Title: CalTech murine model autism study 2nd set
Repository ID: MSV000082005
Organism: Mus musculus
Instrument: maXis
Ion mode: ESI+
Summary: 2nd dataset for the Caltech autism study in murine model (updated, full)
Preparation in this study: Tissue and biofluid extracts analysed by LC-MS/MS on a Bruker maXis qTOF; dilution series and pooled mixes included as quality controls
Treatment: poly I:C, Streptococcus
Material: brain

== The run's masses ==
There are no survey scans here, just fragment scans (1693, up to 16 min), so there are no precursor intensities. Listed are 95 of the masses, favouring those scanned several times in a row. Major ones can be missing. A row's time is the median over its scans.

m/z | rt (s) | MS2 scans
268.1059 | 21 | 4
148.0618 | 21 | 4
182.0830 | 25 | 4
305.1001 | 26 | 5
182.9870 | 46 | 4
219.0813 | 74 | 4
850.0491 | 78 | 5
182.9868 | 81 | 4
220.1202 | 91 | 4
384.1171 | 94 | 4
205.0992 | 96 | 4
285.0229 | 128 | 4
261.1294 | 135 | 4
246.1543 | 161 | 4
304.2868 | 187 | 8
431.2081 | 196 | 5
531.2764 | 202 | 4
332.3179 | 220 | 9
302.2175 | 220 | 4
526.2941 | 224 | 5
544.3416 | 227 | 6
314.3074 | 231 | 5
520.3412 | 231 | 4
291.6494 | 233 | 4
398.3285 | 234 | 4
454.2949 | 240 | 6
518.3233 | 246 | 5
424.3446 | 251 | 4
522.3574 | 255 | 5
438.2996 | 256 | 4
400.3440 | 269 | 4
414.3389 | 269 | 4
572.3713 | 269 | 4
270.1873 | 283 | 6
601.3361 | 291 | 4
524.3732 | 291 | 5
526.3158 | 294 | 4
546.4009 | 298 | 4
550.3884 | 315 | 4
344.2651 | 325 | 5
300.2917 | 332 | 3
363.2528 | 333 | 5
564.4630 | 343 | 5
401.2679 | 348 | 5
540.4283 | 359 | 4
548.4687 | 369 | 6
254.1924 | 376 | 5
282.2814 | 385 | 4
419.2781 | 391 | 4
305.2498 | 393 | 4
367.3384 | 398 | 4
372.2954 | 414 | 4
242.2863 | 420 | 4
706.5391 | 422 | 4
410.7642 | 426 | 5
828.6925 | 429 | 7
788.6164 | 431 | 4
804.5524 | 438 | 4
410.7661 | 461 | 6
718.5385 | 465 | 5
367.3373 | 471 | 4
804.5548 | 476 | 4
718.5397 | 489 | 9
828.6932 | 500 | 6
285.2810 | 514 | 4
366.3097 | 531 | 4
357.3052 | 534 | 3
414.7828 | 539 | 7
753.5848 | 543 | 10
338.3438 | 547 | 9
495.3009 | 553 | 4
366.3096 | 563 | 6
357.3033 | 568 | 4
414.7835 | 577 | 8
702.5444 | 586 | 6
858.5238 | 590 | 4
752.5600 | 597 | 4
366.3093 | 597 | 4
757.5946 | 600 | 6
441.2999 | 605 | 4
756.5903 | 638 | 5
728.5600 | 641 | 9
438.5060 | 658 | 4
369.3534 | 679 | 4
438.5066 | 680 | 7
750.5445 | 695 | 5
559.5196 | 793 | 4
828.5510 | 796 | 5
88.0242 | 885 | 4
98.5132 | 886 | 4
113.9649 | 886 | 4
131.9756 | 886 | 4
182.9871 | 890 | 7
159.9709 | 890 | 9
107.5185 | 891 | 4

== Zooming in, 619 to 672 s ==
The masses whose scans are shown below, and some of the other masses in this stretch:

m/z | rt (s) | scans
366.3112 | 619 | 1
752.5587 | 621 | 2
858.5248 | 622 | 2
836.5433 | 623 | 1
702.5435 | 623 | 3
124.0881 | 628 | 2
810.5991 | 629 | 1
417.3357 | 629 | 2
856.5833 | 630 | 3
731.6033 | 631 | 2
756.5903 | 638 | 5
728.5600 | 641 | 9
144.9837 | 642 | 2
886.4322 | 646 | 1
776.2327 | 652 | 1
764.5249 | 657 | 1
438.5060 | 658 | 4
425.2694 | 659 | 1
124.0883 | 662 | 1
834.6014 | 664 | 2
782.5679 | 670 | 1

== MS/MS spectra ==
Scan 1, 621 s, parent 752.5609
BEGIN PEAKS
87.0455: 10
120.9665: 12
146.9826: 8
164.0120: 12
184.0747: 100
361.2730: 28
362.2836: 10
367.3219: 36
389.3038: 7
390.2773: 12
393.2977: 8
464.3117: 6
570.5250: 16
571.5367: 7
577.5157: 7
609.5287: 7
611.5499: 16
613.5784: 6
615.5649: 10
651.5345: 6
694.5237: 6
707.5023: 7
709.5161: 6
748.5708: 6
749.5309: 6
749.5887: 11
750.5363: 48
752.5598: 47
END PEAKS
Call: Likely formula C43H78NO7P ([M+H]+, ion C43H79NO7P+).
Peak assignments: 87.0455 = C4H7O2+; 164.0120 = C4H7NO4P+; 184.0747 = C5H15NO4P+; 361.2730 = C23H37O3+; 367.3219 = C23H43O3+; 390.2773 = C20H41NO4P+; 611.5499 = C41H71O3+ (C2H8NO4P lost); 694.5237 = C40H73NO6P+ (C3H6O lost); 707.5023 = C41H72O7P+ (C2H7N lost); 709.5161 = C41H74O7P+ (C2H5N lost); 752.5598 = precursor

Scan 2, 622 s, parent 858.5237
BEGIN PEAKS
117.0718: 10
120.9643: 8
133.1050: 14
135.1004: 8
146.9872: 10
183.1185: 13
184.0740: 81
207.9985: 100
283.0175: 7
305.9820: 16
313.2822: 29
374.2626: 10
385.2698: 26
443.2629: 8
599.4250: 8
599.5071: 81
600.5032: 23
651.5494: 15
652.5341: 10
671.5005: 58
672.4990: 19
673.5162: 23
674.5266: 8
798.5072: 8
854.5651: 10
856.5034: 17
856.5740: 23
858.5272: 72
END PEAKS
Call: Ion formula probably C46H78NNaO10P+. A better scan would help confirm this.
Peak assignments: 117.0718 = C9H9+; 183.1185 = C14H15+; 798.5072 = C44H74NNaO8P+ (C2H4O2 lost); 858.5272 = precursor

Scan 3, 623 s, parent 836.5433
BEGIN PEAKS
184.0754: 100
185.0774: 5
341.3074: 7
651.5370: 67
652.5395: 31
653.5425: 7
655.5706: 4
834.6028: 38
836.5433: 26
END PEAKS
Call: PS 40:6, C46H78NO10P, [M+H]+; phosphatidylserine by its class-specific fragments.
Peak assignments: 341.3074 = C21H41O3+; 655.5706 = C43H75O4+ (C3H4NO6P lost); 836.5433 = precursor

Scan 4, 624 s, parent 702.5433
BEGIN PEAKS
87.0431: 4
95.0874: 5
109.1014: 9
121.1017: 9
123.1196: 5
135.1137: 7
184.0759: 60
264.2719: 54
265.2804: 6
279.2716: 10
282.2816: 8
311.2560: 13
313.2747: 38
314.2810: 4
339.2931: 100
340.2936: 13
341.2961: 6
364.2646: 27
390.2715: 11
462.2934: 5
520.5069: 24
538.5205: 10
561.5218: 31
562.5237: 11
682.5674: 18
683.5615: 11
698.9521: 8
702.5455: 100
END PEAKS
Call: The ion is C39H77NO7P+.
Peak assignments: 87.0431 = C4H7O2+; 95.0874 = C7H11+; 109.1014 = C8H13+; 121.1017 = C9H13+; 123.1196 = C9H15+; 264.2719 = C18H34N+; 279.2716 = C19H35O+; 282.2816 = C18H36NO+; 313.2747 = C19H37O3+; 339.2931 = C21H39O3+; 702.5455 = precursor

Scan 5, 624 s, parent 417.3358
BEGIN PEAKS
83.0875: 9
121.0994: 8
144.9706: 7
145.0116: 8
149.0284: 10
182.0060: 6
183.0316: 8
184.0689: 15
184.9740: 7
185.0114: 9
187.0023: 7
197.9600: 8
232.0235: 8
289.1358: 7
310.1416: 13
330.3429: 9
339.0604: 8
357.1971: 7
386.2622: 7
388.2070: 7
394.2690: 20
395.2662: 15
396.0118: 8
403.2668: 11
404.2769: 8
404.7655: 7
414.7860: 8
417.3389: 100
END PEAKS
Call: Ion formula probably C27H45O3+. A better scan would help confirm this.

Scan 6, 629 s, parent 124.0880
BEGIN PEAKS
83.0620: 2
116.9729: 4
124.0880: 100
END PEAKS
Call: The ion is C6H10N3+. A better scan would help confirm this.

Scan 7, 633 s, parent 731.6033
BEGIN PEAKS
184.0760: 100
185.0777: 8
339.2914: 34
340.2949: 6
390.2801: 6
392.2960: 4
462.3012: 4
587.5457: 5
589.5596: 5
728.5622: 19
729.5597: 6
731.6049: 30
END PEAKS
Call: The ion is C41H84N2O6P+.
Peak assignments: 339.2914 = C21H39O3+; 462.3012 = C23H45NO6P+; 731.6049 = precursor

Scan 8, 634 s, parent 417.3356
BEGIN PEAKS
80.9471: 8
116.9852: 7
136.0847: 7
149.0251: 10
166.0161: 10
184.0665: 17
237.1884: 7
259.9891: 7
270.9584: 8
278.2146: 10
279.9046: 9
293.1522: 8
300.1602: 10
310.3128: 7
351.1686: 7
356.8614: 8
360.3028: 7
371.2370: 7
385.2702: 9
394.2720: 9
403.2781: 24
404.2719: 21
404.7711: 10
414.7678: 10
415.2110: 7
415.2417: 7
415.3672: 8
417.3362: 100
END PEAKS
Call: Ion formula probably C27H45O3+. A better scan would help confirm this.

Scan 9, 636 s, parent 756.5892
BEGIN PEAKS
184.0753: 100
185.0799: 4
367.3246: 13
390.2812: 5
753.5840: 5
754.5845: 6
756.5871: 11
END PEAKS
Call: Ion formula probably C43H83NO7P+. Likely class: Glycerophospholipids.
Peak assignments: 367.3246 = C23H43O3+

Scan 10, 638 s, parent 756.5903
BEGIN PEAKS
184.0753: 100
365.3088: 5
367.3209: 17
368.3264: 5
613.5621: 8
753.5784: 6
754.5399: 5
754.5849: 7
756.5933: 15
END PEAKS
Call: Ion formula probably C43H83NO7P+.
Peak assignments: 365.3088 = C23H41O3+; 367.3209 = C23H43O3+; 613.5621 = C41H73O3+; 756.5933 = precursor

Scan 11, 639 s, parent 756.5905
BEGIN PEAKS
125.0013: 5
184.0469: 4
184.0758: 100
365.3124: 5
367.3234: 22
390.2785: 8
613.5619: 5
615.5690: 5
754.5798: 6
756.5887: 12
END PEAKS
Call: Ion formula probably C43H83NO7P+. Likely class: Glycerophospholipids.
Peak assignments: 125.0013 = C2H6O4P+; 367.3234 = C23H43O3+; 613.5619 = C41H73O3+; 756.5887 = precursor

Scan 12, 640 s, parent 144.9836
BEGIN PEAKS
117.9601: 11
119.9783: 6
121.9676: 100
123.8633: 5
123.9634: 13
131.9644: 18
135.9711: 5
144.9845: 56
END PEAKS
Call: Ion formula probably C5H2N2NaS+. A better scan would help confirm this. Some main peaks are unassigned, so the spectrum may be mixed.

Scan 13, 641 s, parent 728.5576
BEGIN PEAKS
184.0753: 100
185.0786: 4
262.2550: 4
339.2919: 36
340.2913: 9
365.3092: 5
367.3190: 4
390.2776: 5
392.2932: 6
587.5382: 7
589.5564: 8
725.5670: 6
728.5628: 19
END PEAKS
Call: The ion is C41H79NO7P+. Likely class: Glycerophospholipids.
Peak assignments: 262.2550 = C18H32N+; 339.2919 = C21H39O3+; 365.3092 = C23H41O3+; 390.2776 = C20H41NO4P+; 392.2932 = C20H43NO4P+; 728.5628 = precursor

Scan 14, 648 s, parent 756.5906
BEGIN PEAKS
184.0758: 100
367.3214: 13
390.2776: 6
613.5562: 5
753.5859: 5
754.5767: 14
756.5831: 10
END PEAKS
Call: Likely formula C43H82NO7P ([M+H]+, ion C43H83NO7P+). Likely class: Glycerophospholipids.
Peak assignments: 367.3214 = C23H43O3+; 390.2776 = C20H41NO4P+

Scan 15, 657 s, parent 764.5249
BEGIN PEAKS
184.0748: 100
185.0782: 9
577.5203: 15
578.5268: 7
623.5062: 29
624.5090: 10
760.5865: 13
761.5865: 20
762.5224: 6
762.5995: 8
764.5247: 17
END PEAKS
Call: The ion is C43H75NO8P+. Likely class: Glycerophospholipids.
Peak assignments: 184.0748 = C5H15NO4P+; 764.5247 = precursor

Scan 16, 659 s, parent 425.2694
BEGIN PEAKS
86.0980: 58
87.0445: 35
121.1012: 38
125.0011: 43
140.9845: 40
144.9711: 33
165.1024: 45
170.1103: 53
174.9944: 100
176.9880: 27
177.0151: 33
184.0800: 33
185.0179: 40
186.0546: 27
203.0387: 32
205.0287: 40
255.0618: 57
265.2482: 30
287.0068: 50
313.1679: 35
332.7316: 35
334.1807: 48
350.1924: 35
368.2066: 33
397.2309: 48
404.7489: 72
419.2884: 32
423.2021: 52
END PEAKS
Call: Fragments with one fitting formula: 87.0445 C4H7O2+, 86.0980 C5H12N+. Commonly read as 86.0980 (leucine or isoleucine immonium), though other structures fit. Formula: undetermined. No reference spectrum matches.

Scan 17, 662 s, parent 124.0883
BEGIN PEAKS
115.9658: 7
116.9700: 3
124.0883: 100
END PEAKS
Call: Ion formula probably C6H10N3+. A better scan would help confirm this.

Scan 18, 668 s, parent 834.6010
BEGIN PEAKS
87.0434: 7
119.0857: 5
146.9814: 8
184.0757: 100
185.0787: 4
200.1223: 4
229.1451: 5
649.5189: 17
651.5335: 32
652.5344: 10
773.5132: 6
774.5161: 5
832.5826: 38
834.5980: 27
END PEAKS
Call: Likely formula C48H84NO8P ([M+H]+, ion C48H85NO8P+). Likely class: Glycerophospholipids.
Peak assignments: 87.0434 = C4H7O2+; 119.0857 = C9H11+; 229.1451 = C12H21O4+; 834.5980 = precursor

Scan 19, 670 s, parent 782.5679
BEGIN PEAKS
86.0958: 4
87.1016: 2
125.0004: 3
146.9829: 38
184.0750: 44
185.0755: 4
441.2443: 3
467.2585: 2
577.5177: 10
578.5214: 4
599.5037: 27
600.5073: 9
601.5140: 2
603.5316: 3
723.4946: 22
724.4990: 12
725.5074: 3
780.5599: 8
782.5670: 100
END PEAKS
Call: The ion is C42H82NNaO8P+.
Peak assignments: 86.0958 = C5H12N+; 146.9829 = C2H5NaO4P+; 441.2443 = C21H39NaO6P+; 467.2585 = C23H41NaO6P+; 723.4946 = C39H73NaO8P+ (C3H9N lost); 724.4990 = C38H72NNaO8P+ (C4H10 lost); 725.5074 = C39H75NaO8P+ (C3H7N lost); 782.5670 = precursor

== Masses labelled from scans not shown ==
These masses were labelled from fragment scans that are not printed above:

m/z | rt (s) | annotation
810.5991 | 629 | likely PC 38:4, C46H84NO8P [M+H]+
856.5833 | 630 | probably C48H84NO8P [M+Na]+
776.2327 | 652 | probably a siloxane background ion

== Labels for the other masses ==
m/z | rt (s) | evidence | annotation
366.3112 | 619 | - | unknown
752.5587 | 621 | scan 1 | probably C43H78NO7P [M+H]+
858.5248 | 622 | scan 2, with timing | probably [M+Na]+ of the molecule that gives 836.5433 (PS 40:6)
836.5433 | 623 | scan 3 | PS 40:6, C46H78NO10P [M+H]+
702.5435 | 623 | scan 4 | C39H77NO7P+
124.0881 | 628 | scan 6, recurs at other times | probably C6H10N3+ (perhaps background, or a peak's tail)
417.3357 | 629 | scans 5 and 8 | tentatively C27H45O3+
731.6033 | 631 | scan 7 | C41H84N2O6P+
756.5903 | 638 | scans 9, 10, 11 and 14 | probably C43H82NO7P [M+H]+
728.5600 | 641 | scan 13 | C41H79NO7P+
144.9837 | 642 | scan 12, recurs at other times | tentatively C5H2N2NaS+ (the spectrum may be mixed) (perhaps background, or a peak's tail)
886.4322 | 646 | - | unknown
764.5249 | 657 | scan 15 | C43H75NO8P+
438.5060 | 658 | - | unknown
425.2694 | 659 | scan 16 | unknown
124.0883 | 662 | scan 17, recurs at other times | tentatively C6H10N3+ (perhaps background, or a peak's tail)
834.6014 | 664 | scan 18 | probably C48H84NO8P [M+H]+
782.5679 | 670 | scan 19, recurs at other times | C42H82NNaO8P+ (perhaps background, or a peak's tail)

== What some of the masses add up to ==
- At 623 s, 2 masses probably come from one molecule, PS 40:6 (C46H78NO10P): 836.5433 [M+H]+ and 858.5248 [M+Na]+.